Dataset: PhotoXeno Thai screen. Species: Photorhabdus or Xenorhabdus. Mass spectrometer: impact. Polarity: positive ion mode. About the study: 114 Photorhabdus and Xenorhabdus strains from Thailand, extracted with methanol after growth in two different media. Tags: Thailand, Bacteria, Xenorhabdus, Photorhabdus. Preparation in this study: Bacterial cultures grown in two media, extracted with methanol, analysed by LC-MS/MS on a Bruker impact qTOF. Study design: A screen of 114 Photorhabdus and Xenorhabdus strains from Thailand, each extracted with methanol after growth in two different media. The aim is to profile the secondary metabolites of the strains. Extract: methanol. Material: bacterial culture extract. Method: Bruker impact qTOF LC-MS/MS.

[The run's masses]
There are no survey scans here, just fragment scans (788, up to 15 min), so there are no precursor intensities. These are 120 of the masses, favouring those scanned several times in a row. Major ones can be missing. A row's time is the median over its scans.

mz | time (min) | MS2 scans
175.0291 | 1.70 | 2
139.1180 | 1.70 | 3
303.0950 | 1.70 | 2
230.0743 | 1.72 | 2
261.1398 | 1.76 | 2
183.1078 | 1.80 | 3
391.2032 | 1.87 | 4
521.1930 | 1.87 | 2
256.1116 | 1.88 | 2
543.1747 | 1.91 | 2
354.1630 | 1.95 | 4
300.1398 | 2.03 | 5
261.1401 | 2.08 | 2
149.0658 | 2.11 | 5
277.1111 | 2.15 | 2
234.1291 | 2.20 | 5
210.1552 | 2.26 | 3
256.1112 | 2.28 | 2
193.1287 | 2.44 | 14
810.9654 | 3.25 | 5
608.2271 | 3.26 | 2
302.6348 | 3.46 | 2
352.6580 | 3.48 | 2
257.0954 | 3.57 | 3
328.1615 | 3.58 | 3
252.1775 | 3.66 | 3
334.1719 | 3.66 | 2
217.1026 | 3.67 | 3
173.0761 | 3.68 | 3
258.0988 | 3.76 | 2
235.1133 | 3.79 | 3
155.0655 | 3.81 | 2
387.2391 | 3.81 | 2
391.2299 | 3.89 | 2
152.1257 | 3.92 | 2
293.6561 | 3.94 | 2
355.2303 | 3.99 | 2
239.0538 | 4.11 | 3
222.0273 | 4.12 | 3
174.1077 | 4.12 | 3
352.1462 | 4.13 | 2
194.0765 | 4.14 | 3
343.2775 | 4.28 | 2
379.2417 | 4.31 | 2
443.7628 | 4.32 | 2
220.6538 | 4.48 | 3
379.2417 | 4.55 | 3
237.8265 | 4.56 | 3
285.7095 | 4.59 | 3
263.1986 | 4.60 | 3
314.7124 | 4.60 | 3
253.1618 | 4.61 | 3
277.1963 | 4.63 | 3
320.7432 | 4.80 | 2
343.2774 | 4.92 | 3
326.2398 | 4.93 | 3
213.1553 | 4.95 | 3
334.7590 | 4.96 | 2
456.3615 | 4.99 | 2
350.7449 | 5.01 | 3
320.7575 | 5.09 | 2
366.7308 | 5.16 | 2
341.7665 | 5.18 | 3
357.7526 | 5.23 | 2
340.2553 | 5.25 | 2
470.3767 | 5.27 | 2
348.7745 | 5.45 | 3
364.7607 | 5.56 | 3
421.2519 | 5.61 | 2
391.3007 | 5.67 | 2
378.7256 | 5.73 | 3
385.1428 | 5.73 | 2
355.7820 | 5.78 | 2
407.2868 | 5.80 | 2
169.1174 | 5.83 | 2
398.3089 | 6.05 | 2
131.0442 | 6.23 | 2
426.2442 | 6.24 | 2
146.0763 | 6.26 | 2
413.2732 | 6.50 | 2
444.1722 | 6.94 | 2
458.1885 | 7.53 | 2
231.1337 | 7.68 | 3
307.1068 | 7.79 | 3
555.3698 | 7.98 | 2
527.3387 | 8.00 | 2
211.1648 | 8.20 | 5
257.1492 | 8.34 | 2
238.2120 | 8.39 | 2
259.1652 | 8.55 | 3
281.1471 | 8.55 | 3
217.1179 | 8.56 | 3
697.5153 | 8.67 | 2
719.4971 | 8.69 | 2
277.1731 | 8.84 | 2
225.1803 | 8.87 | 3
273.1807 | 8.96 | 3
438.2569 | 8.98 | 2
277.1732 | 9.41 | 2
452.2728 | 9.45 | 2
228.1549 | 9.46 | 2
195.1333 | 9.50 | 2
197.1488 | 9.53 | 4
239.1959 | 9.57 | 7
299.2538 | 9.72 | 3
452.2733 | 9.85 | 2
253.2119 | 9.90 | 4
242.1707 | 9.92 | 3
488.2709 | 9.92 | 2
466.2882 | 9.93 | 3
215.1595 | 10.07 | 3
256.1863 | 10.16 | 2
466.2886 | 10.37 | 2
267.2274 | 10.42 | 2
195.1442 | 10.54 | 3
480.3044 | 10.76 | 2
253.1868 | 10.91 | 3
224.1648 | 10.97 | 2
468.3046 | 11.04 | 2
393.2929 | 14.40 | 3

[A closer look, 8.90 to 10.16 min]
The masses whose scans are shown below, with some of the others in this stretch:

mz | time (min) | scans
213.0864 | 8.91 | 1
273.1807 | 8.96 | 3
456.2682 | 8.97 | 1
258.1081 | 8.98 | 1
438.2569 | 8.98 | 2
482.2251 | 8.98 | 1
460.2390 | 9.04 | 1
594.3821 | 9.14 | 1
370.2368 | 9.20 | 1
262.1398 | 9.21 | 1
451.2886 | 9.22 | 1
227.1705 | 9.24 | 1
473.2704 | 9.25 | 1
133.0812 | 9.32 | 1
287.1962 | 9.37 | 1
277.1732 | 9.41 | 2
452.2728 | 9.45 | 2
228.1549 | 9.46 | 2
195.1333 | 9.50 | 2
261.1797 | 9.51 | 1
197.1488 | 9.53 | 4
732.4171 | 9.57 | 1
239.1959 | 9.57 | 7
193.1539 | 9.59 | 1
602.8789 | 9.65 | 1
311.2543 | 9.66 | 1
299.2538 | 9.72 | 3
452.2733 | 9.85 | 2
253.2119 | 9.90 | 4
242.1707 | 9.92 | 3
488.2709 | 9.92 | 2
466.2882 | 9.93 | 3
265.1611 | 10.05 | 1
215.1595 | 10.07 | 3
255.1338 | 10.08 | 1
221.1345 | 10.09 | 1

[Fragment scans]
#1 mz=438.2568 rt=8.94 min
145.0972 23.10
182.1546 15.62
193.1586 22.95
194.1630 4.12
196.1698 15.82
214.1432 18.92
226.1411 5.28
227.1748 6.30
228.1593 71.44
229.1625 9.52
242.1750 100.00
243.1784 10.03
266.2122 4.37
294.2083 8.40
Ion formula probably C20H41NO7P+. This scan alone may not settle the call. Confidence 0.51.

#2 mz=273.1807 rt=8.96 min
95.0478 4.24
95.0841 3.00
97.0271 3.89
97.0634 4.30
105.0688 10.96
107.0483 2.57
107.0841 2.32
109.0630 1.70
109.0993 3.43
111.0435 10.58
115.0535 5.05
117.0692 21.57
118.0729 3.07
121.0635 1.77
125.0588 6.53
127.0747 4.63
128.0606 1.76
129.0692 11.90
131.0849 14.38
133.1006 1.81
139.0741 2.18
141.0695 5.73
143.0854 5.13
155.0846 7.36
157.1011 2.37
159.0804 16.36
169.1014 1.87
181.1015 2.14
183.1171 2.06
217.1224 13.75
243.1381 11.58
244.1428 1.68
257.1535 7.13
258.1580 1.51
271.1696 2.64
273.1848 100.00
Tentative formulas, best first: C18H25O2+, score 0.32.

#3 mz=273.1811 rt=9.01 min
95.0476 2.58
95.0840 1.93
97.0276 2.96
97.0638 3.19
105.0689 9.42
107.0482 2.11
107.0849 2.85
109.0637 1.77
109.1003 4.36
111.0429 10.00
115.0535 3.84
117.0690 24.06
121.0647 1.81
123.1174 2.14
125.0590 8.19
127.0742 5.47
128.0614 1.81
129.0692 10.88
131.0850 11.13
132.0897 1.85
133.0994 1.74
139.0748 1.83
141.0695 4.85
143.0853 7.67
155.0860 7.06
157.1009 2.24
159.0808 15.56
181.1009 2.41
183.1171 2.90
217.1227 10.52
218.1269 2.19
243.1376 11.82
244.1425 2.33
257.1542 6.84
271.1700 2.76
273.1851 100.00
Low-mass fragments fit 123.1174 C9H15+. Tentative formulas, best first: C18H25O2+, score 0.38.

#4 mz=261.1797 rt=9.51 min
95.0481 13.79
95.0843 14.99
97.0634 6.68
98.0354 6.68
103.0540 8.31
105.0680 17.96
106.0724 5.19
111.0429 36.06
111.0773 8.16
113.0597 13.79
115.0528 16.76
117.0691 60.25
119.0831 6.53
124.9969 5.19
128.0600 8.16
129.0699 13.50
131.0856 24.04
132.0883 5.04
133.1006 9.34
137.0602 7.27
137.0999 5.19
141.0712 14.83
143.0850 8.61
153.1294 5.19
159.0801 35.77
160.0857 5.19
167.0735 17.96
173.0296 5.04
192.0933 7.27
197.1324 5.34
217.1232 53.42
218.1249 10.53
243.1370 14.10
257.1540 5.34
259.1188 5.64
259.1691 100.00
Ion formula probably C15H26NaO2+. This ion alone may not settle the call.

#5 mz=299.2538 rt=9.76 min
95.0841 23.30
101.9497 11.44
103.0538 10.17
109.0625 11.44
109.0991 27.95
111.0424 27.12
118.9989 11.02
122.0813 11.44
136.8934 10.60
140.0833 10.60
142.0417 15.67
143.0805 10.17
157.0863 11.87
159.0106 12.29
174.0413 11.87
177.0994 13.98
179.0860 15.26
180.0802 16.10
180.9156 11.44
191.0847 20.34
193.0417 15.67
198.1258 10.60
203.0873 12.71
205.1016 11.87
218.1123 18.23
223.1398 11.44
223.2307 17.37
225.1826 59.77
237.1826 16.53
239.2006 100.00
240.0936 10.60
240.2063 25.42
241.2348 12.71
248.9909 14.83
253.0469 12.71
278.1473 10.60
Ion formula probably C18H35O3+. This scan alone may not settle the call.

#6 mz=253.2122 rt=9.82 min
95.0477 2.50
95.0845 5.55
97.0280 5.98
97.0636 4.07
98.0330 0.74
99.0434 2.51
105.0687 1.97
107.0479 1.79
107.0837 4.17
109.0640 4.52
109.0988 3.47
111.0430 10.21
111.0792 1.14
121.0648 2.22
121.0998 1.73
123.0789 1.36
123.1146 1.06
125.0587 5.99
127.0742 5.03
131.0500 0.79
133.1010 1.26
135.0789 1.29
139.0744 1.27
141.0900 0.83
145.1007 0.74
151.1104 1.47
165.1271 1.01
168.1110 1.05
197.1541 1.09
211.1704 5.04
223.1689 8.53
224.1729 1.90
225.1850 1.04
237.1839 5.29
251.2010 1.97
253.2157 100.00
Tentative formulas, best first: C16H29O2+, score 0.35.

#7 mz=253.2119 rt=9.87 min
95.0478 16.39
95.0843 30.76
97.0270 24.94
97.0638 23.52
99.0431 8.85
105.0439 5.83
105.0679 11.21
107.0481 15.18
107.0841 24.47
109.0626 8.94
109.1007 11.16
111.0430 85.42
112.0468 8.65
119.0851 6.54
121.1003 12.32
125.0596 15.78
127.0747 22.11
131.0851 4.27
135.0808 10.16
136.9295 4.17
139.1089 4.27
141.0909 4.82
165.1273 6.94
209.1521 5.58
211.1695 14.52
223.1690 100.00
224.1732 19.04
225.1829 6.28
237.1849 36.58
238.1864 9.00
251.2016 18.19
Tentative formulas, best first: C16H29O2+, score 0.36.

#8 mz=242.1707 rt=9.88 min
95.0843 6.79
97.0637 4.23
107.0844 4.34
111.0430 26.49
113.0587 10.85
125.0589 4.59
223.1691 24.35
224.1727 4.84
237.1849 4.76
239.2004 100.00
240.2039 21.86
Ion formula probably C13H24NO3+. Possibly formed in the source. Much of the strong signal is not assigned to this ion.

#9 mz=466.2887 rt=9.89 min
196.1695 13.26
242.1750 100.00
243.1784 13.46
Ion C22H45NO7P+, likely [M+H]+ of C22H44NO7P; structure open. This scan alone may not settle the call. Confidence 0.79.

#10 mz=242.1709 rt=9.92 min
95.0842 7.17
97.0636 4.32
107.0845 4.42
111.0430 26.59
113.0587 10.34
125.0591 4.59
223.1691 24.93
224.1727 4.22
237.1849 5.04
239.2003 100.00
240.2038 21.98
Ion formula probably C13H24NO3+. Possibly formed in the source. Much of the strong signal is not assigned to this ion.

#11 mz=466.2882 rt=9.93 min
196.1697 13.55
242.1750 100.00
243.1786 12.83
Ion C22H45NO7P+, likely [M+H]+ of C22H44NO7P; structure open. This scan alone may not settle the call. Confidence 0.78.

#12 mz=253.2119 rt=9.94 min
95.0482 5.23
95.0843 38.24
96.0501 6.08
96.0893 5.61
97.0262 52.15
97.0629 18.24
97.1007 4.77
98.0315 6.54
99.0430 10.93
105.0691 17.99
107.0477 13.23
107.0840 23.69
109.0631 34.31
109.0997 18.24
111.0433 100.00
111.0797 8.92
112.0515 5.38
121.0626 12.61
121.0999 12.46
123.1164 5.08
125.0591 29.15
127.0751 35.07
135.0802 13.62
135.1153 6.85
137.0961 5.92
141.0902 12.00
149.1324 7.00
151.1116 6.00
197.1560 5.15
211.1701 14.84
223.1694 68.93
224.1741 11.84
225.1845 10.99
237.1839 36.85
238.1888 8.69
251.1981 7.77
Ion formula probably C16H29O2+. This scan alone may not settle the call. Confidence 0.66.

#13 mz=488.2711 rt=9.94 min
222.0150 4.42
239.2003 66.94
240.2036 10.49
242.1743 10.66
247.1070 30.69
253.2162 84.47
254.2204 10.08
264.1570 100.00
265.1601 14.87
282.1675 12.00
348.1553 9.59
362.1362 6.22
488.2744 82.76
Elutes with scan 9, and together they fit one molecule, C22H44NO7P, as [M+H]+ there and [M+Na]+ here. Tentatively the lipid LPE 17:1 (C22H44NO7P, [M+Na]+). This scan alone may not settle the call. Confidence 0.64.

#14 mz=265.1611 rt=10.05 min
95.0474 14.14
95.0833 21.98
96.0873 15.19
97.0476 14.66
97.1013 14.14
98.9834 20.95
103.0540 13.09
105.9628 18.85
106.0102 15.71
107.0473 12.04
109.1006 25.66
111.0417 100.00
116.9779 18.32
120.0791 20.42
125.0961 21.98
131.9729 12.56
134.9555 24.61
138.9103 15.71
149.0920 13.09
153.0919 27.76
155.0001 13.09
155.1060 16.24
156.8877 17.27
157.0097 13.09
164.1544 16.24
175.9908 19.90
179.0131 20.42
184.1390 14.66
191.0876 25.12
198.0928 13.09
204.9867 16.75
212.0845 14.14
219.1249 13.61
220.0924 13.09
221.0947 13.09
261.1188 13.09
Low-mass fragments fit 97.1013 C7H13+. Tentative formulas, best first: C12H25O6+, score 0.15.

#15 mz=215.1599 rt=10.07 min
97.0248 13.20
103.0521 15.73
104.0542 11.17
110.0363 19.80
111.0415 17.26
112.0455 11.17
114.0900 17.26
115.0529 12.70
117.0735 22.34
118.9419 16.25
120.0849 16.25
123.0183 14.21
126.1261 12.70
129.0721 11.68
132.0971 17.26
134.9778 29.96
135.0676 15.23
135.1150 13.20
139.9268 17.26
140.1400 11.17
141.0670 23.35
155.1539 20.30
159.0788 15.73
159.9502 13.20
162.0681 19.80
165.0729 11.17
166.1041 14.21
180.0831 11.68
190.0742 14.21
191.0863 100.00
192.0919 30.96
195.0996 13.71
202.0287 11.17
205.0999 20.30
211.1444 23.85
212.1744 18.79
Low-mass fragments fit 155.1539 C9H19N2+.

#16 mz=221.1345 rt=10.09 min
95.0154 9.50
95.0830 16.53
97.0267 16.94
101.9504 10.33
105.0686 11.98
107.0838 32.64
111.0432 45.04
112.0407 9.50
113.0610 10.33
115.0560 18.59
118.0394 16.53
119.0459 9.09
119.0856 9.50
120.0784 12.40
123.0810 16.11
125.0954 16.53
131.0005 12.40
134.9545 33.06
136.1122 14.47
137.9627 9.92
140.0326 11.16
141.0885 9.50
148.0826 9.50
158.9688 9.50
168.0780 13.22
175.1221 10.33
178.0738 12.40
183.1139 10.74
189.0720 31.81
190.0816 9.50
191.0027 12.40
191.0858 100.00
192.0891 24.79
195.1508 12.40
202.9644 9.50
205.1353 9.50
Unassigned.

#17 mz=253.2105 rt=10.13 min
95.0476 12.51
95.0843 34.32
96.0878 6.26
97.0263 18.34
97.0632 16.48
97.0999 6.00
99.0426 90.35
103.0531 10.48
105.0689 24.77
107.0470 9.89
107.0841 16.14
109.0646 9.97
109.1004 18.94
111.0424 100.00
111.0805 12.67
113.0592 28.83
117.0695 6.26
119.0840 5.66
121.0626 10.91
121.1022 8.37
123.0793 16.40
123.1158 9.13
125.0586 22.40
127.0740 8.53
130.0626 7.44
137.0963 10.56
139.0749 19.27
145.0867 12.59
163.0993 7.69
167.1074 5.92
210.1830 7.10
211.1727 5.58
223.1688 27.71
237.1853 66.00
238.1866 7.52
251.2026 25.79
Unknown.

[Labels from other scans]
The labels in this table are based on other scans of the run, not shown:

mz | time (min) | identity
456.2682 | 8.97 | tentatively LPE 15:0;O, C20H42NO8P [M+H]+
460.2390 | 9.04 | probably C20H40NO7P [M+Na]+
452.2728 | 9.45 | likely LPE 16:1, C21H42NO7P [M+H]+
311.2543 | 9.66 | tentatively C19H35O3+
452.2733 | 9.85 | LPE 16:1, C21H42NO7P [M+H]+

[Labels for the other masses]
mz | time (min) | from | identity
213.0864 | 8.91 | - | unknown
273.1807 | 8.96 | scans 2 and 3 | unknown
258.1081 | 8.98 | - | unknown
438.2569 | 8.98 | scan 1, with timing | probably [M+H]+ of the molecule that gives 460.2390 (C20H40NO7P)
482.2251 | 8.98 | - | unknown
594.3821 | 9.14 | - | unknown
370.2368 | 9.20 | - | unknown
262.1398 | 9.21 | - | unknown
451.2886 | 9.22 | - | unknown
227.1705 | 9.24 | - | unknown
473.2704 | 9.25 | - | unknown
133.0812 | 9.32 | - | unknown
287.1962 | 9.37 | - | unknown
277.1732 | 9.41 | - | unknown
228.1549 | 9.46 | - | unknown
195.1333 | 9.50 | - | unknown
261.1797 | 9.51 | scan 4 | tentatively C15H26NaO2+
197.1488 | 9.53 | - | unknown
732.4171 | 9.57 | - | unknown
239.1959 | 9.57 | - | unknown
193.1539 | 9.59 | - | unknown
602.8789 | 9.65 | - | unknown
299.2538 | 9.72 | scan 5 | tentatively C18H35O3+
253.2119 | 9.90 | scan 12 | tentatively C16H29O2+
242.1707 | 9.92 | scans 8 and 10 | tentatively C13H24NO3+ (the spectrum may be mixed)
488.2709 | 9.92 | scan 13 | tentatively LPE 17:1, C22H44NO7P [M+Na]+, often an added standard
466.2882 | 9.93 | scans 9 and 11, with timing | probably [M+H]+ of the molecule that gives 488.2709 (tentatively LPE 17:1), often an added standard
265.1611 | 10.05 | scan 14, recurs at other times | unknown (perhaps background, or a peak's tail)
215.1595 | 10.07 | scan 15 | unknown
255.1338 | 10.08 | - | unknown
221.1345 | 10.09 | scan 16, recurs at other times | unknown (perhaps background, or a peak's tail)

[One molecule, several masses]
- At 9.04 min, 2 masses probably come from one molecule, C20H40NO7P: 460.2390 [M+Na]+ and 438.2569 [M+H]+.
- At 9.92 min, 2 masses probably come from one molecule, tentatively LPE 17:1 (C22H44NO7P), often an added standard: 488.2709 [M+Na]+ and 466.2882 [M+H]+.